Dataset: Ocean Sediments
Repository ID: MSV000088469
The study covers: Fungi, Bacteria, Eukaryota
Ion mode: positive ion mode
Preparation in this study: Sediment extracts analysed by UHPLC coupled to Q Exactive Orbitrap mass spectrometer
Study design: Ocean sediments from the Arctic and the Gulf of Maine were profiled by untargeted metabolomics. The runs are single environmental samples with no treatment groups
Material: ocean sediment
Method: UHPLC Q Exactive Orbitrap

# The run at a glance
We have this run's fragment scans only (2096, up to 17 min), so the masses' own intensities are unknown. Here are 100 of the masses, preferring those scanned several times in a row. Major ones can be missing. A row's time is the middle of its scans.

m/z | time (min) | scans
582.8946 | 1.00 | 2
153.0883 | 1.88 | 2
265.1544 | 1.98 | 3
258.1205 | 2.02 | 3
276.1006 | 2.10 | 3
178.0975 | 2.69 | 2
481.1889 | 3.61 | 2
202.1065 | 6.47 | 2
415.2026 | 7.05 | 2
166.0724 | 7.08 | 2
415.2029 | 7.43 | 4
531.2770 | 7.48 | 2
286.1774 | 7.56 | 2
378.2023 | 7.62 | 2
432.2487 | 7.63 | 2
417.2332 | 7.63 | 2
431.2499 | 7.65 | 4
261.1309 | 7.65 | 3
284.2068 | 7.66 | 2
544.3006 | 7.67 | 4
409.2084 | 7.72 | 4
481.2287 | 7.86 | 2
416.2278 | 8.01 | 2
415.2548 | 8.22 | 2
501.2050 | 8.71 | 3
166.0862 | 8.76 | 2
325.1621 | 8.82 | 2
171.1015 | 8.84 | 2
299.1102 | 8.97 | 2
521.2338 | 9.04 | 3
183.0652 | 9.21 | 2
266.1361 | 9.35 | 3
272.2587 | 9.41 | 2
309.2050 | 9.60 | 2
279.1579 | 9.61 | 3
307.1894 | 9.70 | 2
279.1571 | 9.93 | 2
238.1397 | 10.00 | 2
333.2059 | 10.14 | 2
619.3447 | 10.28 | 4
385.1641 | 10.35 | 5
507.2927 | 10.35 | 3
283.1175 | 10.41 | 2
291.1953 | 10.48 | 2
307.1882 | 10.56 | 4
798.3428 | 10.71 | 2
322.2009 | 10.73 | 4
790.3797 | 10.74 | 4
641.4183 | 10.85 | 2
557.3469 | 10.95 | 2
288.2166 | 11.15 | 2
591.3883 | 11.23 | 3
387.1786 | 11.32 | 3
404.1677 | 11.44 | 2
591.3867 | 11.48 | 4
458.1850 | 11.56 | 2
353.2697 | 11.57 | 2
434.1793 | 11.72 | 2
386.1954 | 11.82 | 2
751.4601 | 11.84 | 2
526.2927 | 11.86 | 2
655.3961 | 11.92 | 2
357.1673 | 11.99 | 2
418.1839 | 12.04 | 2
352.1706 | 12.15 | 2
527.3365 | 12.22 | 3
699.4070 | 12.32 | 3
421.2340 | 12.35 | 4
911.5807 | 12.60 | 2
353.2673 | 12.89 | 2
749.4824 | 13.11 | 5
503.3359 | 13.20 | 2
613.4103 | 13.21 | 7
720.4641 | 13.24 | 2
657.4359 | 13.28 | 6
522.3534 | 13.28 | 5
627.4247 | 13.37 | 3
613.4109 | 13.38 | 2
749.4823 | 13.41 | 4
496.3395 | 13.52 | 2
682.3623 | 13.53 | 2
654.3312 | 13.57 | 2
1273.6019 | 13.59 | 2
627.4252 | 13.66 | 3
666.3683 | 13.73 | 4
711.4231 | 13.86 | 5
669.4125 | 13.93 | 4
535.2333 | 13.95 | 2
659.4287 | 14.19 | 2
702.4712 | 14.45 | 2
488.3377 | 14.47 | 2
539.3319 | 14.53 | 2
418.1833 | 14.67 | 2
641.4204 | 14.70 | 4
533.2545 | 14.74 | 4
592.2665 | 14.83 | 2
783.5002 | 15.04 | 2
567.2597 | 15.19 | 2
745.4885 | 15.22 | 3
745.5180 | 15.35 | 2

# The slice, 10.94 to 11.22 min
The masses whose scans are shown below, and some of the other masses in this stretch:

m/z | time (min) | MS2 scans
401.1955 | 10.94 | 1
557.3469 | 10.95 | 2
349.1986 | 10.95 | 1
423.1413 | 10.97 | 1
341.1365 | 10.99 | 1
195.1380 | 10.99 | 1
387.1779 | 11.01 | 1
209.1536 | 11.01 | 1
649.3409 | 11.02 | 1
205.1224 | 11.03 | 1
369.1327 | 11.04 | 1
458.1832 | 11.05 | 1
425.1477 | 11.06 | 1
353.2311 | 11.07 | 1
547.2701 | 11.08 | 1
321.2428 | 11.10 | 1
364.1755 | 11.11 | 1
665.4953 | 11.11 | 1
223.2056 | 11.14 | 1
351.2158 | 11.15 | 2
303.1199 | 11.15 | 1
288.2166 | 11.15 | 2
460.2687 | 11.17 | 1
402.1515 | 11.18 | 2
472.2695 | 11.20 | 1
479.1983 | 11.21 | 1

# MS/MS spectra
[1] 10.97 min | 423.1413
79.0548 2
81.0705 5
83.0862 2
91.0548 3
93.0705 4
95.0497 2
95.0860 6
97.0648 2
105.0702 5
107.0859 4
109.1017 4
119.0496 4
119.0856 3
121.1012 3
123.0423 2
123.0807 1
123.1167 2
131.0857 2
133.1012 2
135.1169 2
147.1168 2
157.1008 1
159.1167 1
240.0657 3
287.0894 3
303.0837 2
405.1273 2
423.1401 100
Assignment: Fragments with one fitting formula: 159.1167 C12H15+, 147.1168 C11H15+, 135.1169 C10H15+, 133.1012 C10H13+, 131.0857 C10H11+, 123.1167 C9H15+, 123.0807 C8H11O+, 121.1012 C9H13+, 119.0856 C9H11+, 109.1017 C8H13+, 107.0859 C8H11+, 105.0702 C8H9+, 97.0648 C6H9O+, 95.0860 C7H11+, 95.0497 C6H7O+, 93.0705 C7H9+, 91.0548 C7H7+, 83.0862 C6H11+, 81.0705 C6H9+, 79.0548 C6H7+. Possible markers: 91.0548 (benzyl or tropylium).

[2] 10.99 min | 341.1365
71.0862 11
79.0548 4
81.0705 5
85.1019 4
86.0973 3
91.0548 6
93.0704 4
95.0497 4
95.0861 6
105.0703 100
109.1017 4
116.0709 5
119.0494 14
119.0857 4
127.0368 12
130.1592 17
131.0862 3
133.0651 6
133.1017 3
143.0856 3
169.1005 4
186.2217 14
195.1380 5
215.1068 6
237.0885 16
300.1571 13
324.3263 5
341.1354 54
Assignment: Fragments with one fitting formula: 130.1592 C8H20N+, 105.0703 C8H9+, 95.0861 C7H11+, 91.0548 C7H7+, 81.0705 C6H9+.

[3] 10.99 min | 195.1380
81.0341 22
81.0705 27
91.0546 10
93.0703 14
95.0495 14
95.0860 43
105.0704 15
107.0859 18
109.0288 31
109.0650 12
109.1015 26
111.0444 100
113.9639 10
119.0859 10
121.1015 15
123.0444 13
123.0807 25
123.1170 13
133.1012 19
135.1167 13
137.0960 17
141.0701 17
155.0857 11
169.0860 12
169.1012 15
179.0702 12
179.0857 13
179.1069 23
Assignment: C12H19O2+; most likely C12H18O2 as [M+H]+. No structure assigned. (p = 0.85).
Chance of each structure for C12H18O2 [M+H]+: 4-Hexylresorcinol, CCCCCCc1ccc(O)cc1O: 0.43 | 4-Hexyloxyphenol, CCCCCCOc1ccc(O)cc1: 0.11 | other: 0.46
Peak formulas, by exact mass: 179.1069: C11H15O2+ (loss of CH4) | 137.0960: C9H13O+ (loss of C3H6O) | 135.1167: C10H15+ (loss of C2H4O2) | 133.1012: C10H13+ (loss of C2H6O2) | 123.1170: C9H15+ (loss of C3H4O2) | 123.0807: C8H11O+ (loss of C4H8O) | 123.0444: C7H7O2+ (loss of C5H12) | 121.1015: C9H13+ (loss of C3H6O2) | 119.0859: C9H11+ (loss of C3H8O2) | 111.0444: C6H7O2+ (loss of C6H12) | 109.1015: C8H13+ (loss of C4H6O2) | 109.0650: C7H9O+ (loss of C5H10O) | 109.0288: C6H5O2+ (loss of C6H14) | 107.0859: C8H11+ (loss of C4H8O2) | 105.0704: C8H9+ (loss of C4H10O2) | 95.0860: C7H11+ (loss of C5H8O2) | 95.0495: C6H7O+ (loss of C6H12O) | 93.0703: C7H9+ (loss of C5H10O2) | 91.0546: C7H7+ (loss of C5H12O2) | 81.0705: C6H9+ (loss of C6H10O2) | 81.0341: C5H5O+ (loss of C7H14O)

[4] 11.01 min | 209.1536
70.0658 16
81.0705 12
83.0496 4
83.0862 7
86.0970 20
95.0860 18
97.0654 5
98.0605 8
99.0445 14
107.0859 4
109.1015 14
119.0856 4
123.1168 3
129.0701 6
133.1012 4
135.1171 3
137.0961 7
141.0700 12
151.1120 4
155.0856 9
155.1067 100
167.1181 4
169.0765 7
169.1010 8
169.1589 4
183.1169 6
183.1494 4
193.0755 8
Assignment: Fragments with one fitting formula: 155.1067 C9H15O2+, 137.0961 C9H13O+, 109.1015 C8H13+, 99.0445 C5H7O2+, 95.0860 C7H11+, 86.0970 C5H12N+, 83.0862 C6H11+, 81.0705 C6H9+. Possible markers: 86.0970 (leucine or isoleucine immonium).

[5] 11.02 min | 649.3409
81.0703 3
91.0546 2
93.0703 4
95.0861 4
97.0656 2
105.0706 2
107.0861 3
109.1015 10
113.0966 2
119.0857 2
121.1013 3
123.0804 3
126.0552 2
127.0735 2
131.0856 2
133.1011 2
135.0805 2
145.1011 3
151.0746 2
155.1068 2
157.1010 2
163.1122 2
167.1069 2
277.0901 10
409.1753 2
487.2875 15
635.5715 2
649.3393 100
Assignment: Fragments with one fitting formula: 163.1122 C11H15O+, 157.1010 C12H13+, 155.1068 C9H15O2+, 145.1011 C11H13+, 135.0805 C9H11O+, 133.1011 C10H13+, 131.0856 C10H11+, 126.0552 C6H8NO2+, 123.0804 C8H11O+, 121.1013 C9H13+, 119.0857 C9H11+, 113.0966 C7H13O+, 109.1015 C8H13+, 107.0861 C8H11+, 95.0861 C7H11+, 93.0703 C7H9+, 91.0546 C7H7+, 81.0703 C6H9+. Possible markers: 91.0546 (benzyl or tropylium).

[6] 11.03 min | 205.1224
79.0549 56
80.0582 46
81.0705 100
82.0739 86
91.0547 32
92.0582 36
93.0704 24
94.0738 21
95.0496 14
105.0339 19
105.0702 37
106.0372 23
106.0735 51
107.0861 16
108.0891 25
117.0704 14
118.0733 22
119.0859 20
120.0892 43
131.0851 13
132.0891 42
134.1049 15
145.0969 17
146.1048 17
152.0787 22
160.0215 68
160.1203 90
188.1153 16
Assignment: Ion formula probably C13H17O2+. Some main peaks are unassigned, so the spectrum may be mixed.

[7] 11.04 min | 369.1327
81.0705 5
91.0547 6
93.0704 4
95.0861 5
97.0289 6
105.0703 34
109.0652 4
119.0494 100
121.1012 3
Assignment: Formula candidates: C21H21O6+ 0.84; C13H25N2O8S+ 0.14. Assuming C21H21O6+: assigned ions: 119.0494 C8H7O+, 109.0652 C7H9O+, 105.0703 C8H9+, 97.0289 C5H5O2+, 95.0861 C7H11+, 91.0547 C7H7+, 81.0705 C6H9+.

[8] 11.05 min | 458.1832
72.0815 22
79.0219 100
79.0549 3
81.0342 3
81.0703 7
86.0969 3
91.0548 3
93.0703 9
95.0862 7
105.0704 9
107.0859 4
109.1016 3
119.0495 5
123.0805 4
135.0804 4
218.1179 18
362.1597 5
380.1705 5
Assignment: Formula candidates: C21H32NO8S+ 0.19. Fragments with one fitting formula: 105.0704 C8H9+, 95.0862 C7H11+, 93.0703 C7H9+, 81.0703 C6H9+.

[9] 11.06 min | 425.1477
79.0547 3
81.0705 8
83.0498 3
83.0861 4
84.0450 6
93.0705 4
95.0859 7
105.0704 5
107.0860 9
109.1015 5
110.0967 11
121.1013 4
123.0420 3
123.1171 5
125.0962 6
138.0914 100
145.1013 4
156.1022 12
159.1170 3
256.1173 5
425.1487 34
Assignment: Fragments with one fitting formula: 156.1022 C8H14NO2+, 138.0914 C8H12NO+, 125.0962 C8H13O+, 123.1171 C9H15+, 110.0967 C7H12N+, 107.0860 C8H11+, 95.0859 C7H11+, 84.0450 C4H6NO+, 81.0705 C6H9+.

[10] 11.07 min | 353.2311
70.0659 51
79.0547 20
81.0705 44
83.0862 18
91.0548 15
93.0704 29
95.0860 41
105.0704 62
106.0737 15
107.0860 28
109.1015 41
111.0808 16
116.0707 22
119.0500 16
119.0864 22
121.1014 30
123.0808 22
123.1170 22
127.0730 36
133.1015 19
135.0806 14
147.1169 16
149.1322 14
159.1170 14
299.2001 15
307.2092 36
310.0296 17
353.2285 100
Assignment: Neutral losses: 3 H2O to 299.2001. Fragments with one fitting formula: 159.1170 C12H15+, 147.1169 C11H15+, 135.0806 C9H11O+, 133.1015 C10H13+, 123.1170 C9H15+, 123.0808 C8H11O+, 121.1014 C9H13+, 116.0707 C5H10NO2+, 111.0808 C7H11O+, 109.1015 C8H13+, 107.0860 C8H11+, 105.0704 C8H9+, 95.0860 C7H11+, 93.0704 C7H9+, 91.0548 C7H7+, 83.0862 C6H11+, 81.0705 C6H9+, 79.0547 C6H7+. Possible markers: 91.0548 (benzyl or tropylium).

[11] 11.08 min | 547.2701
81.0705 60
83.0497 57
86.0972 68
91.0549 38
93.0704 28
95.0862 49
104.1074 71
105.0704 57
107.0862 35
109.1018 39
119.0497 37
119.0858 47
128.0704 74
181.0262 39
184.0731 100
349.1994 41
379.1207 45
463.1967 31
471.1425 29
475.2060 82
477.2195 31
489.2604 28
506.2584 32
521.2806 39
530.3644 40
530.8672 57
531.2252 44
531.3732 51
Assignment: Fragments with one fitting formula: 119.0858 C9H11+, 109.1018 C8H13+, 107.0862 C8H11+, 105.0704 C8H9+, 104.1074 C5H14NO+, 95.0862 C7H11+, 93.0704 C7H9+, 91.0549 C7H7+, 83.0497 C5H7O+, 81.0705 C6H9+. Possible markers: 104.1074 (choline), 91.0549 (benzyl or tropylium).

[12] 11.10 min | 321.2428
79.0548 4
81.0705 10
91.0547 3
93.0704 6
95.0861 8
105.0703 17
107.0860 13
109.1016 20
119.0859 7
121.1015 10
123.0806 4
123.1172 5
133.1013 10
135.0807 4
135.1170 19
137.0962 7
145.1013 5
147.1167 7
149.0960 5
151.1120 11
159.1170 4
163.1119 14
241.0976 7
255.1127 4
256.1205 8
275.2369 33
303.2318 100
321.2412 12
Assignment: Tentatively 12,15-Epoxy-13,14-dimethyloctadeca-12,14,16-trienoic acid, CC=Cc1oc(CCCCCCCCCCC(=O)O)c(C)c1C or a related isomer (C20H32O3, [M+H]+). (p = 0.57).
Peak formulas, by exact mass: 321.2412: precursor | 303.2318: C20H31O2+ (loss of H2O) | 275.2369: C19H31O+ (loss of CH2O2) | 163.1119: C11H15O+ (loss of C9H18O2) | 159.1170: C12H15+ (loss of C8H18O3) | 151.1120: C10H15O+ (loss of C10H18O2) | 149.0960: C10H13O+ (loss of C10H20O2) | 147.1167: C11H15+ (loss of C9H18O3) | 145.1013: C11H13+ (loss of C9H20O3) | 137.0962: C9H13O+ (loss of C11H20O2) | 135.1170: C10H15+ (loss of C10H18O3) | 133.1013: C10H13+ (loss of C10H20O3) | 123.1172: C9H15+ (loss of C11H18O3) | 123.0806: C8H11O+ (loss of C12H22O2) | 121.1015: C9H13+ | 119.0859: C9H11+ | 109.1016: C8H13+ | 107.0860: C8H11+ | 105.0703: C8H9+ | 95.0861: C7H11+ | 93.0704: C7H9+ | 81.0705: C6H9+

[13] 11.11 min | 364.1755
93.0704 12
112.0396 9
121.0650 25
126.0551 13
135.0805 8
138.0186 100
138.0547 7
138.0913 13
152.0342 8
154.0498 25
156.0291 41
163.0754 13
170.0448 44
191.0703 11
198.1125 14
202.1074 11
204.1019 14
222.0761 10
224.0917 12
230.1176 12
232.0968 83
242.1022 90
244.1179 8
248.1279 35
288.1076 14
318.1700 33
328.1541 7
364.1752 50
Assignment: C19H26NO6+; most likely C19H25NO6 as [M+H]+. No structure assigned. (p = 0.80). Likely class: Fatty Acyls.
Chance of each structure for C19H25NO6 [M+H]+: CC=CC=CC=CC(O)=C1C(=O)C(CC(O)(C(=O)O)C(C)C)N(C)C1=O (in silico): 0.21 | other: 0.79
Peak formulas, by exact mass: 364.1752: precursor | 328.1541: C19H22NO4+ (loss of 2 H2O) | 318.1700: C18H24NO4+ (loss of CH2O2) | 248.1279: C14H18NO3+ (loss of C5H8O3) | 244.1179: C11H18NO5+ (loss of C8H8O) | 242.1022: C11H16NO5+ (loss of C8H10O) | 232.0968: C13H14NO3+ (loss of C6H12O3) | 230.1176: C14H16NO2+ (loss of C5H10O4) | 224.0917: C11H14NO4+ (loss of C8H12O2) | 222.0761: C11H12NO4+ (loss of C8H14O2) | 204.1019: C12H14NO2+ (loss of C7H12O4) | 202.1074: C9H16NO4+ (loss of C10H10O2) | 198.1125: C10H16NO3+ (loss of C9H10O3) | 191.0703: C11H11O3+ (loss of C8H15NO3) | 170.0448: C7H8NO4+ (loss of C12H18O2) | 163.0754: C10H11O2+ | 156.0291: C6H6NO4+ | 154.0498: C7H8NO3+ | 152.0342: C7H6NO3+ | 138.0913: C8H12NO+ | 138.0547: C7H8NO2+ | 138.0186: C6H4NO3+ | 135.0805: C9H11O+ | 126.0551: C6H8NO2+ | 121.0650: C8H9O+ | 112.0396: C5H6NO2+ | 93.0704: C7H9+

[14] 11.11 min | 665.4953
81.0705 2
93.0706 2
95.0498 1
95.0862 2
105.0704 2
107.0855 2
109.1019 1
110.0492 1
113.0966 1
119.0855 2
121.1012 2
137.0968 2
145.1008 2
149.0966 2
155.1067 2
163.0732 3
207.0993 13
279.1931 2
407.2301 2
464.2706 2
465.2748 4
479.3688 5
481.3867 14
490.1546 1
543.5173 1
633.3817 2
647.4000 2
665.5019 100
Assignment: Fragments with one fitting formula: 155.1067 C9H15O2+, 149.0966 C10H13O+, 137.0968 C9H13O+, 121.1012 C9H13+, 119.0855 C9H11+, 113.0966 C7H13O+, 109.1019 C8H13+, 107.0855 C8H11+, 105.0704 C8H9+, 95.0862 C7H11+, 95.0498 C6H7O+, 93.0706 C7H9+, 81.0705 C6H9+.

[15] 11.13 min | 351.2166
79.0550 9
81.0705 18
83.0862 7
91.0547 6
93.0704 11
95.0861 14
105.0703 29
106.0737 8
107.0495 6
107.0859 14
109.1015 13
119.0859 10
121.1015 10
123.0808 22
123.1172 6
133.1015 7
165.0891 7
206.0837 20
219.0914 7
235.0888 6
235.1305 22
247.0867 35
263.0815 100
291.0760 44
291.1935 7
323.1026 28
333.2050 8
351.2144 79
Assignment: Fragments with one fitting formula: 133.1015 C10H13+, 123.1172 C9H15+, 123.0808 C8H11O+, 121.1015 C9H13+, 119.0859 C9H11+, 109.1015 C8H13+, 107.0859 C8H11+, 107.0495 C7H7O+, 105.0703 C8H9+, 95.0861 C7H11+, 93.0704 C7H9+, 91.0547 C7H7+, 83.0862 C6H11+, 81.0705 C6H9+.

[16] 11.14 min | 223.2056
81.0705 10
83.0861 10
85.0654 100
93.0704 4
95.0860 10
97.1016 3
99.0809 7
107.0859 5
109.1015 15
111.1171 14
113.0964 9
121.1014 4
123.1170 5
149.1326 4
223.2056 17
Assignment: Ion formula C15H27O+; adduct and structure open. (p = 1.00).
Peak formulas, by exact mass: 223.2056: precursor | 149.1326: C11H17+ (loss of C4H10O) | 123.1170: C9H15+ (loss of C6H12O) | 121.1014: C9H13+ (loss of C6H14O) | 113.0964: C7H13O+ (loss of C8H14) | 111.1171: C8H15+ (loss of C7H12O) | 109.1015: C8H13+ (loss of C7H14O) | 107.0859: C8H11+ (loss of C7H16O) | 99.0809: C6H11O+ (loss of C9H16) | 95.0860: C7H11+ (loss of C8H16O) | 85.0654: C5H9O+ (loss of C10H18) | 83.0861: C6H11+ (loss of C9H16O) | 81.0705: C6H9+ (loss of C9H18O)

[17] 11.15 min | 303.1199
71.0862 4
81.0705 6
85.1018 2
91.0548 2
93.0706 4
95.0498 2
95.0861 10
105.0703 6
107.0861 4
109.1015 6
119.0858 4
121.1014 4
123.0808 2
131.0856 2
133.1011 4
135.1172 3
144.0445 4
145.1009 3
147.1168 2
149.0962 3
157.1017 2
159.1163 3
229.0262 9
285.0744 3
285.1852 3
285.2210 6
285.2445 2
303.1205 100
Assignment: C15H20NaO5+; most likely C15H20O5 as [M+Na]+. No structure assigned. (p = 0.90).
Peak formulas, by exact mass: 303.1205: precursor | 159.1163: C12H15+ (loss of C3H5NaO5) | 157.1017: C12H13+ (loss of C3H7NaO5) | 149.0962: C10H13O+ (loss of C5H7NaO4) | 147.1168: C11H15+ (loss of C4H5NaO5) | 145.1009: C11H13+ (loss of C4H7NaO5) | 135.1172: C10H15+ (loss of C5H5NaO5) | 133.1011: C10H13+ (loss of C5H7NaO5) | 131.0856: C10H11+ (loss of C5H9NaO5) | 123.0808: C8H11O+ (loss of C7H9NaO4) | 121.1014: C9H13+ (loss of C6H7NaO5) | 119.0858: C9H11+ (loss of C6H9NaO5) | 109.1015: C8H13+ (loss of C7H7NaO5) | 107.0861: C8H11+ (loss of C7H9NaO5) | 105.0703: C8H9+ (loss of C7H11NaO5) | 95.0861: C7H11+ | 95.0498: C6H7O+ | 93.0706: C7H9+ | 91.0548: C7H7+ | 85.1018: C6H13+ | 81.0705: C6H9+ | 71.0862: C5H11+

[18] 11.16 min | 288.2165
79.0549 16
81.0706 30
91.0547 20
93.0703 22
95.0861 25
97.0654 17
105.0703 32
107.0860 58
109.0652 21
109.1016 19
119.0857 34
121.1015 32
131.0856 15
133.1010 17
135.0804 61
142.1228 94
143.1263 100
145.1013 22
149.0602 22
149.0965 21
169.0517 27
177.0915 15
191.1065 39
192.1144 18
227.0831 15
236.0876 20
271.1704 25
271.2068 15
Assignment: Fragments with one fitting formula: 142.1228 C8H16NO+, 109.1016 C8H13+, 97.0654 C6H9O+, 95.0861 C7H11+, 81.0706 C6H9+, 79.0549 C6H7+.

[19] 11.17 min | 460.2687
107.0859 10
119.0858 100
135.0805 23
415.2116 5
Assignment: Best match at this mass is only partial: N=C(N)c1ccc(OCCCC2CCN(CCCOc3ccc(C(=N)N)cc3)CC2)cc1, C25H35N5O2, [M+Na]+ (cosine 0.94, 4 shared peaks). Formula candidates: C26H38NO6+ 0.77. Assuming C26H38NO6+: fragment formulas: 415.2116 C24H31O6+, 135.0805 C9H11O+, 119.0858 C9H11+, 107.0859 C8H11+.

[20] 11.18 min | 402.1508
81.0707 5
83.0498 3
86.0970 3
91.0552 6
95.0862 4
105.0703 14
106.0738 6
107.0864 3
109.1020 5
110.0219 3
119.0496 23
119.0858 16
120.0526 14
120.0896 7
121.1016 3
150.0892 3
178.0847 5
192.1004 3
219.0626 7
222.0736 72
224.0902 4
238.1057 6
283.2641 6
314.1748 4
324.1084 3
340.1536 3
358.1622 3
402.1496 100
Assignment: Fragments with one fitting formula: 119.0858 C9H11+, 105.0703 C8H9+, 95.0862 C7H11+.

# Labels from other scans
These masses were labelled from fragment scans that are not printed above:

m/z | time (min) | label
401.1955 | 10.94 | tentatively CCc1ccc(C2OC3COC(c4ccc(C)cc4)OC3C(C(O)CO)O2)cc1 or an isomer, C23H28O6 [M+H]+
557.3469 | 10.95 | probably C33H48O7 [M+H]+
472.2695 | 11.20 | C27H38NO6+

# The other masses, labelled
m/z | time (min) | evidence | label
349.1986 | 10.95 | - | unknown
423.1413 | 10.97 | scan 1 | unknown
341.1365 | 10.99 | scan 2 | unknown
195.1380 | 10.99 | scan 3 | probably C12H18O2 [M+H]+
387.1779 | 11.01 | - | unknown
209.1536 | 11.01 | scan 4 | unknown
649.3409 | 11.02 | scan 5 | unknown
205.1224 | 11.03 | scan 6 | tentatively C13H17O2+ (the spectrum may be mixed)
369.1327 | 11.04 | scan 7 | unknown
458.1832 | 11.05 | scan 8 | unknown
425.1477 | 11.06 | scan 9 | unknown
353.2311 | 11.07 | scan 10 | unknown
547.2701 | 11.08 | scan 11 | unknown
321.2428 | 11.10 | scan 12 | tentatively 12,15-Epoxy-13,14-dimethyloctadeca-12,14,16-trienoic acid or an isomer, C20H32O3 [M+H]+
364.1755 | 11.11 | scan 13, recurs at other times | probably C19H25NO6 [M+H]+ (perhaps background, or a peak's tail)
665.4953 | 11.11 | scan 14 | unknown
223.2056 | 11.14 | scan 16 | C15H27O+
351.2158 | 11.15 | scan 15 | unknown
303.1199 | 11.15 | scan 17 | probably C15H20O5 [M+Na]+
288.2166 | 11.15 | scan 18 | unknown
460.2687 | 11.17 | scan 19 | unknown
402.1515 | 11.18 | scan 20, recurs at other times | unknown (perhaps background, or a peak's tail)
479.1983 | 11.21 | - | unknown